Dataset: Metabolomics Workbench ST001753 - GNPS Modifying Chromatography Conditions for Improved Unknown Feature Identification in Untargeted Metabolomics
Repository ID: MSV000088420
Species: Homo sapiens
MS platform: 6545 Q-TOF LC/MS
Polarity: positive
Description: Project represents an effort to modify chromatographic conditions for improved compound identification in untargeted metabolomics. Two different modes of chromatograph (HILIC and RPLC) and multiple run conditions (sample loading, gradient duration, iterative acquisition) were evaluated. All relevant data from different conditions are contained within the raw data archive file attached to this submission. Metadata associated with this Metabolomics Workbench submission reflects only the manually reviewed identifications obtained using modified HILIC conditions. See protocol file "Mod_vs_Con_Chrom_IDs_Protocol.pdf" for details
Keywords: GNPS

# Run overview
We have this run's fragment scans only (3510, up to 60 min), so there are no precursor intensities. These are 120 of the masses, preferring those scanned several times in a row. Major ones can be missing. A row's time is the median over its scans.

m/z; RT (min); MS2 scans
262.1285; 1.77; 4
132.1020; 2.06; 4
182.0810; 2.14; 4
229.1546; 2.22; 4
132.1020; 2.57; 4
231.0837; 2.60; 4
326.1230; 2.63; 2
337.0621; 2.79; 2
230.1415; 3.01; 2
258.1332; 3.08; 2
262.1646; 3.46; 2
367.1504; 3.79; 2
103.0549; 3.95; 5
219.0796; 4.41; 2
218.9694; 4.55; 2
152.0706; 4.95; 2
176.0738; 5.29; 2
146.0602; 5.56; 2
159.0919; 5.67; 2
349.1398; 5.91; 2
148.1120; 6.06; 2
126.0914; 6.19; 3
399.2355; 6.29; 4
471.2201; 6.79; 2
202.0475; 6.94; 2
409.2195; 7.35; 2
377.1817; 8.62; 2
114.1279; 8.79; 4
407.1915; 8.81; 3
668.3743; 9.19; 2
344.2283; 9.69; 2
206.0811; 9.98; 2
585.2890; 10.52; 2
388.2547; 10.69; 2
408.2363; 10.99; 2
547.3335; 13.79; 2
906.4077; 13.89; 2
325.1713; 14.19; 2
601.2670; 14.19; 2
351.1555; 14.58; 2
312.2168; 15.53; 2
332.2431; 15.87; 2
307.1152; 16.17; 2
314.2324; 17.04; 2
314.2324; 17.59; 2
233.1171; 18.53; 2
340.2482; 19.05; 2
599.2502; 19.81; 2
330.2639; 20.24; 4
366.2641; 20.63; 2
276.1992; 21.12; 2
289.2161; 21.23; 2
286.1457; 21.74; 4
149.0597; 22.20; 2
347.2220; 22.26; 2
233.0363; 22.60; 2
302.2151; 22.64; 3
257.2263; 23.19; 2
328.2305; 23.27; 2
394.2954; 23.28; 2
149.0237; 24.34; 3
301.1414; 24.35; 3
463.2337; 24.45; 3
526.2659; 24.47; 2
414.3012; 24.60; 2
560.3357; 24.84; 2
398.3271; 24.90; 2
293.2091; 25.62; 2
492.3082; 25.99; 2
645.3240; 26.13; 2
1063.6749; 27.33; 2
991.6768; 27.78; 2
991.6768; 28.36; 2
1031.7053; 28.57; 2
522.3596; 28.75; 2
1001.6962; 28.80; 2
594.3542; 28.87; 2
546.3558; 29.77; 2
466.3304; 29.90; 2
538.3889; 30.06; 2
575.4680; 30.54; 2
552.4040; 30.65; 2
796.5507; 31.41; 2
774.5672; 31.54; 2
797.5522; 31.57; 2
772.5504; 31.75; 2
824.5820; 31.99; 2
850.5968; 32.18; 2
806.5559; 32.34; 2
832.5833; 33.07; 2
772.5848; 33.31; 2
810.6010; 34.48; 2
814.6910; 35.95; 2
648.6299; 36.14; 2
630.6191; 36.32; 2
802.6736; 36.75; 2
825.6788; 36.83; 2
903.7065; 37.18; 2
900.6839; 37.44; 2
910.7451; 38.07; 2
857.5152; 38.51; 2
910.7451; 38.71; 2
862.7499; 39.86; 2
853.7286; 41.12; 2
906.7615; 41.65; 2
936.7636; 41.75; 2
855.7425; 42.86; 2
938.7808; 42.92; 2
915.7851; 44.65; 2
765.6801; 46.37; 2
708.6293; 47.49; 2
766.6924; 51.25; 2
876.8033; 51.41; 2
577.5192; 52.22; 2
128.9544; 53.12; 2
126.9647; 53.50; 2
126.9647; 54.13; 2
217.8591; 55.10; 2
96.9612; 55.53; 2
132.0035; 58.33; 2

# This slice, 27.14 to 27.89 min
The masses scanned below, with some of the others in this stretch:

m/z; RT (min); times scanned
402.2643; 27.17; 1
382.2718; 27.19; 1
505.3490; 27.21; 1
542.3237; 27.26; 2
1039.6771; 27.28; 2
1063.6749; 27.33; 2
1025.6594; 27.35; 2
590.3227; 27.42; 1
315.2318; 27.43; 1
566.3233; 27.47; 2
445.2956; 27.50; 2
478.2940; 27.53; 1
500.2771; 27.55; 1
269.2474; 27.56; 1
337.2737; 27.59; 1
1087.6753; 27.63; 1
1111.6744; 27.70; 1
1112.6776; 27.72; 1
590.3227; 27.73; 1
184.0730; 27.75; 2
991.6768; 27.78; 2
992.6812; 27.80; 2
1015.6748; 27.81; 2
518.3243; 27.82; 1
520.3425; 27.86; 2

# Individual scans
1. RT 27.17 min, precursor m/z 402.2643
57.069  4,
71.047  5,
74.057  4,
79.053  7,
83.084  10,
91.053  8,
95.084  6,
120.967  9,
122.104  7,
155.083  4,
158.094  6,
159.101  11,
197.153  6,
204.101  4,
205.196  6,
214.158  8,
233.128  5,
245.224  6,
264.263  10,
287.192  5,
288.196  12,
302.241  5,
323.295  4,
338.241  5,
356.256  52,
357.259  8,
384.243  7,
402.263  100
Tentative composition C24H36NO4+.
Annotated peaks:
402.263 precursor
356.256 C23H34NO2+ loss of CH2O2
288.196 C18H26NO2+
245.224 C18H29+
214.158 C15H20N+
204.101 C12H14NO2+
197.153 C12H21O2+
159.101 C8H15O3+
95.084 C7H11+
91.053 C7H7+
79.053 C6H7+

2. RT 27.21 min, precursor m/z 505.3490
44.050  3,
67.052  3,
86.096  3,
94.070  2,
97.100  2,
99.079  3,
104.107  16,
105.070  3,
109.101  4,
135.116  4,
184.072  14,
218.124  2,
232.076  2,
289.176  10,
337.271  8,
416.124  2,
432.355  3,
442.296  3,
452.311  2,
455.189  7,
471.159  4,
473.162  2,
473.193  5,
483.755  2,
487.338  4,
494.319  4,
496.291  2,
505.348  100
Neutral losses: H2O to 487.338. Low-mass fragments fit 135.116 C10H15+, 109.101 C8H13+, 105.070 C8H9+, 104.107 C5H14NO+, 97.100 C7H13+, 86.096 C5H12N+, 44.050 C2H6N+. No formula scored well. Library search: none.

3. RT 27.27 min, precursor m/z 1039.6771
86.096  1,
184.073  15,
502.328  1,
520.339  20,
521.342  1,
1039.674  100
Tentative composition C52H101N2O14P2+.

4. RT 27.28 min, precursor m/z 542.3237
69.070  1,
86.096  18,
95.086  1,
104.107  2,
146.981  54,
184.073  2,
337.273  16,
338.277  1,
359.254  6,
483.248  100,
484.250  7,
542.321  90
C26H50NNaO7P+; most likely C26H50NO7P as [M+Na]+. No structure assigned. Likely class: Glycerophospholipids.
Annotated peaks:
542.321 precursor
483.248 C23H41NaO7P+ loss of C3H9N
359.254 C21H36NaO3+
337.273 C21H37O3+
146.981 C2H5NaO4P+
86.096 C5H12N+

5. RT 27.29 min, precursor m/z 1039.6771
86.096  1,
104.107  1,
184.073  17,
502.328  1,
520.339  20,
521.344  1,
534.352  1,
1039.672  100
Appears at about the same time as scan 4, and the two masses fit one molecule, C26H50NO7P, as [M+Na]+ there and [2M+H]+ here. That would make the ion C52H101N2O14P2+.

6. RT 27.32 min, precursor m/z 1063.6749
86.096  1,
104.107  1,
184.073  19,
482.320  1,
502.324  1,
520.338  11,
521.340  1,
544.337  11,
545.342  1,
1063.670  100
Low-mass fragments fit 104.107 C5H14NO+, 86.096 C5H12N+. No formula scored well. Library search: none.

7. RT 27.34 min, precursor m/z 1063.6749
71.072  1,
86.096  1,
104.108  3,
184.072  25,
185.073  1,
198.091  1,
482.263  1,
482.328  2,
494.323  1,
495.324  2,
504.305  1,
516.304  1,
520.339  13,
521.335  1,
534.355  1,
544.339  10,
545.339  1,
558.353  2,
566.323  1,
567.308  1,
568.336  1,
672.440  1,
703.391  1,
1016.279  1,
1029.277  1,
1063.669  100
Low-mass fragments fit 104.108 C5H14NO+, 86.096 C5H12N+. No formula scored well. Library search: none.

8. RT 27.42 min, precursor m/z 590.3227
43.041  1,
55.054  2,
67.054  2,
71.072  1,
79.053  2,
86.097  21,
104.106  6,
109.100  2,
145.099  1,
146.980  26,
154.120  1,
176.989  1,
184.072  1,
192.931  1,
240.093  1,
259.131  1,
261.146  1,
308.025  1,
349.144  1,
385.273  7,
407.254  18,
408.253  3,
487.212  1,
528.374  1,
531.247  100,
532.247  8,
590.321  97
Tentatively the lipid LPC 22:6 (C30H50NO7P, [M+Na]+).
Annotated peaks:
590.321 precursor
531.247 C27H41NaO7P+ loss of C3H9N
385.273 C25H37O3+
104.106 C5H14NO+
86.097 C5H12N+

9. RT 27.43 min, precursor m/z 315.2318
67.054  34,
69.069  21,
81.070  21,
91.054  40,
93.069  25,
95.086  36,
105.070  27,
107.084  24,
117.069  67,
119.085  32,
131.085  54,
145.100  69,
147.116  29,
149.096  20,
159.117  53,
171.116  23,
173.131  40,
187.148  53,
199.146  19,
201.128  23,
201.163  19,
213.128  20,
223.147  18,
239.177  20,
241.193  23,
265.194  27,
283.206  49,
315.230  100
Tentatively the lipid FA 20:5;O methyl ester (C21H32O3, [M+H-H2O]+).
Annotated peaks:
315.230 precursor
283.206 C20H27O+ loss of CH4O
265.194 C20H25+
213.128 C15H17O+
201.163 C15H21+
201.128 C14H17O+
187.148 C14H19+
173.131 C13H17+
171.116 C13H15+
159.117 C12H15+
149.096 C10H13O+
147.116 C11H15+
145.100 C11H13+
131.085 C10H11+
119.085 C9H11+
117.069 C9H9+
105.070 C8H9+
95.086 C7H11+
93.069 C7H9+
91.054 C7H7+
81.070 C6H9+
69.069 C5H9+
67.054 C5H7+

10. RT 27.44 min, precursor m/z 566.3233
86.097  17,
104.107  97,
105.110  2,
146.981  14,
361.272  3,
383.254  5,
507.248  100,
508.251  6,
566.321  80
Likely the lipid LPC 20:4 (C28H50NO7P, [M+Na]+).
Annotated peaks:
566.321 precursor
507.248 C25H41NaO7P+ loss of C3H9N
146.981 C2H5NaO4P+
104.107 C5H14NO+
86.097 C5H12N+

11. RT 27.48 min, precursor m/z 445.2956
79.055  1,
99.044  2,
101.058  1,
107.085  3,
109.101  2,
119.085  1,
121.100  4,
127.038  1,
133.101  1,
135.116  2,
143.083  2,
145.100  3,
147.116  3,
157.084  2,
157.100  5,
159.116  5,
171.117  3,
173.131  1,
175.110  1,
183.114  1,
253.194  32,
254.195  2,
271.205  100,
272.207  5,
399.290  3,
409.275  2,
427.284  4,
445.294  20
Ion formula C27H41O5+; adduct and structure open. Likely class: Steroids and steroid derivatives.
Annotated peaks:
445.294 precursor
271.205 C19H27O+
253.194 C19H25+
159.116 C12H15+

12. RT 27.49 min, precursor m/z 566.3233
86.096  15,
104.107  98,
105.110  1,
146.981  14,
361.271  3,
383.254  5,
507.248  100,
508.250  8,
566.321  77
Likely the lipid LPC 20:4 (C28H50NO7P, [M+Na]+).
Annotated peaks:
566.321 precursor
507.248 C25H41NaO7P+ loss of C3H9N
146.981 C2H5NaO4P+
104.107 C5H14NO+
86.096 C5H12N+

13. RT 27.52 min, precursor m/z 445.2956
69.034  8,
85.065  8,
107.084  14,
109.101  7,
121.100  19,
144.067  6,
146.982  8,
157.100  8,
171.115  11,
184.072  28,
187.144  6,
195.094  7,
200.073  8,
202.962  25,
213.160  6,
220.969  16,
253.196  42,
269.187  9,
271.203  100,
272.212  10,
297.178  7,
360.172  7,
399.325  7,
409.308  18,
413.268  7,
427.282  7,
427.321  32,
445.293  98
Tentative composition C27H41O5+.

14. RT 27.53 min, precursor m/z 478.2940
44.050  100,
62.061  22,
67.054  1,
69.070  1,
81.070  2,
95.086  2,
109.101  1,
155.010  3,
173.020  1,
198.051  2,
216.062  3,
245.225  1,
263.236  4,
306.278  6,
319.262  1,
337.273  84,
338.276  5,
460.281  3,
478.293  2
lysophosphatidylethanolamine; LPE 18:2; C23H44NO7P; [M+H]+. The chain is known only by its carbons and double bonds.
Annotated peaks:
478.293 precursor
337.273 C21H37O3+
306.278 C20H36NO+
263.236 C18H31O+
62.061 C2H8NO+
44.050 C2H6N+

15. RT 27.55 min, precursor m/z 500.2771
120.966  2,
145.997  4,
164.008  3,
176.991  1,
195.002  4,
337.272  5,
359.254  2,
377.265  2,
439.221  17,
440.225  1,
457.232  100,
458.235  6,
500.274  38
Elutes with scan 14, and together they fit one molecule, C23H44NO7P, as [M+H]+ there and [M+Na]+ here. Tentatively the lipid LPE 18:2 (C23H44NO7P, [M+Na]+).
Annotated peaks:
500.274 precursor
457.232 C21H39NaO7P+ loss of C2H5N
439.221 C21H37NaO6P+ loss of C2H7NO

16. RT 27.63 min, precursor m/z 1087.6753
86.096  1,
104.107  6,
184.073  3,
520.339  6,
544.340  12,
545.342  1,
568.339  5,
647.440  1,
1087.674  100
Ion formula C56H101N2O14P2+; adduct and structure open.

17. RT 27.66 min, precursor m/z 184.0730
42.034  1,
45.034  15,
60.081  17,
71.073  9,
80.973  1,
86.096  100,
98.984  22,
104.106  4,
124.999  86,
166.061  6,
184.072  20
Ion formula C5H15NO4P+; adduct and structure open.
Annotated peaks:
184.072 precursor
124.999 C2H6O4P+ loss of C3H9N
104.106 C5H14NO+ loss of HPO3
98.984 H4O4P+ loss of C5H11N
86.096 C5H12N+ loss of H3PO4
60.081 C3H10N+
45.034 C2H5O+

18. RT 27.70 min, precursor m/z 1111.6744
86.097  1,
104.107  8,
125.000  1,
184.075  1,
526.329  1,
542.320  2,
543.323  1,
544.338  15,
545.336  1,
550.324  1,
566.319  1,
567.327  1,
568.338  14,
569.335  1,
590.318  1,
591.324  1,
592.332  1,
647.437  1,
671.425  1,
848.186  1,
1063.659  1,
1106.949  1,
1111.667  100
Low-mass fragments fit 104.107 C5H14NO+, 86.097 C5H12N+. No formula scored well. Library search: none.

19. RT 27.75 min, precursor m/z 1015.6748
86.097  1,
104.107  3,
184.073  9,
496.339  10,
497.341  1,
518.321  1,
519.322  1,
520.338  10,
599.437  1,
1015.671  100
Low-mass fragments fit 104.107 C5H14NO+, 86.097 C5H12N+. No formula scored well. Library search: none.

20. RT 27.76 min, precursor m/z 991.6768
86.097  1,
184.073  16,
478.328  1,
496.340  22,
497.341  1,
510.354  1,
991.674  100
Ion formula C48H101N2O14P2+; adduct and structure open. Likely class: Glycerophospholipids.
Annotated peaks:
991.674 precursor
184.073 C5H15NO4P+

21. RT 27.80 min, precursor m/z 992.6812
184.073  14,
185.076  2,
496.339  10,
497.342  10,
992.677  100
Tentative composition C48H101N2O14P2+. The selected precursor is its M+1 isotope peak.

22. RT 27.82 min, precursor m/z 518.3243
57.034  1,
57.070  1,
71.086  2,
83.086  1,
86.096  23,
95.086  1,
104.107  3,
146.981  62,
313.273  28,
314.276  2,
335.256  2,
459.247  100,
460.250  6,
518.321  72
Likely the lipid LPC 16:0 (C24H50NO7P, [M+Na]+).
Annotated peaks:
518.321 precursor
459.247 C21H41NaO7P+ loss of C3H9N
313.273 C19H37O3+
146.981 C2H5NaO4P+
86.096 C5H12N+

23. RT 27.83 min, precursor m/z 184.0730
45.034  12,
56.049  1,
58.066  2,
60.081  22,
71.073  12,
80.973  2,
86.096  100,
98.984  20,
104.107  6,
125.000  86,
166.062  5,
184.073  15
Ion formula C5H15NO4P+; adduct and structure open.
Annotated peaks:
184.073 precursor
166.062 C5H13NO3P+ loss of H2O
125.000 C2H6O4P+ loss of C3H9N
104.107 C5H14NO+ loss of HPO3
98.984 H4O4P+ loss of C5H11N
86.096 C5H12N+ loss of H3PO4
60.081 C3H10N+
45.034 C2H5O+

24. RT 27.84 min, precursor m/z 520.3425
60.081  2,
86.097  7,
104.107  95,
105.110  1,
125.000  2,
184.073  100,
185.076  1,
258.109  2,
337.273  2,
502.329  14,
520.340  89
[M+H]+ of LPC 18:2, C26H50NO7P (rule-based lipid annotation). The chain is known only by its carbons and double bonds.
Annotated peaks:
520.340 precursor
502.329 C26H49NO6P+ loss of H2O
184.073 C5H15NO4P+
104.107 C5H14NO+
86.097 C5H12N+

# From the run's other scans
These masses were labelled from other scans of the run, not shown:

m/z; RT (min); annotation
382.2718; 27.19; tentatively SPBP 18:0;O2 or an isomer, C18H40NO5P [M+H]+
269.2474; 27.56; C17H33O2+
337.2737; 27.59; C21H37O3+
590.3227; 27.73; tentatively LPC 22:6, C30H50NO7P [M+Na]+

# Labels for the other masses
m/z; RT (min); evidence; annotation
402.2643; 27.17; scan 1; tentatively C24H36NO4+
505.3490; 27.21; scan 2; no label
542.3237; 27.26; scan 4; probably C26H50NO7P [M+Na]+
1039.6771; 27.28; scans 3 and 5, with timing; probably [2M+H]+ of the molecule that gives 542.3237 (C26H50NO7P)
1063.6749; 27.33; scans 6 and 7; no label
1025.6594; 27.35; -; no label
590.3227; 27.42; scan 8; tentatively LPC 22:6, C30H50NO7P [M+Na]+
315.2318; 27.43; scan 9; tentatively FA 20:5;O methyl ester, C21H32O3 [M+H-H2O]+
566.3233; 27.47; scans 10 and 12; likely LPC 20:4, C28H50NO7P [M+Na]+
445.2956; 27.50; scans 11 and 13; C27H41O5+
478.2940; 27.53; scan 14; LPE 18:2, C23H44NO7P [M+H]+
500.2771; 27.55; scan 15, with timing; probably [M+Na]+ of the molecule that gives 478.2940 (LPE 18:2)
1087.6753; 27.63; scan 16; probably C56H101N2O14P2+
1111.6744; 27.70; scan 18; no label
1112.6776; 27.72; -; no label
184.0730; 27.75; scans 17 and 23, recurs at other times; C5H15NO4P+ (perhaps background, or a peak's tail)
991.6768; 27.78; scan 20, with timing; probably [2M+H]+ of the molecule that gives 518.3243 (likely LPC 16:0)
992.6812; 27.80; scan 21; perhaps an isotope peak of C48H101N2O14P2+
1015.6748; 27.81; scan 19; no label
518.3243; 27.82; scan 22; likely LPC 16:0, C24H50NO7P [M+Na]+
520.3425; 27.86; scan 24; LPC 18:2, C26H50NO7P [M+H]+

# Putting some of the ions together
- At 27.26 min, 2 masses probably come from one molecule, C26H50NO7P: 542.3237 [M+Na]+ and 1039.6771 [2M+H]+.
- At 27.53 min, 2 masses probably come from one molecule, LPE 18:2 (C23H44NO7P): 478.2940 [M+H]+ and 500.2771 [M+Na]+.
- At 27.82 min, 2 masses probably come from one molecule, likely LPC 16:0 (C24H50NO7P): 518.3243 [M+Na]+ and 991.6768 [2M+H]+.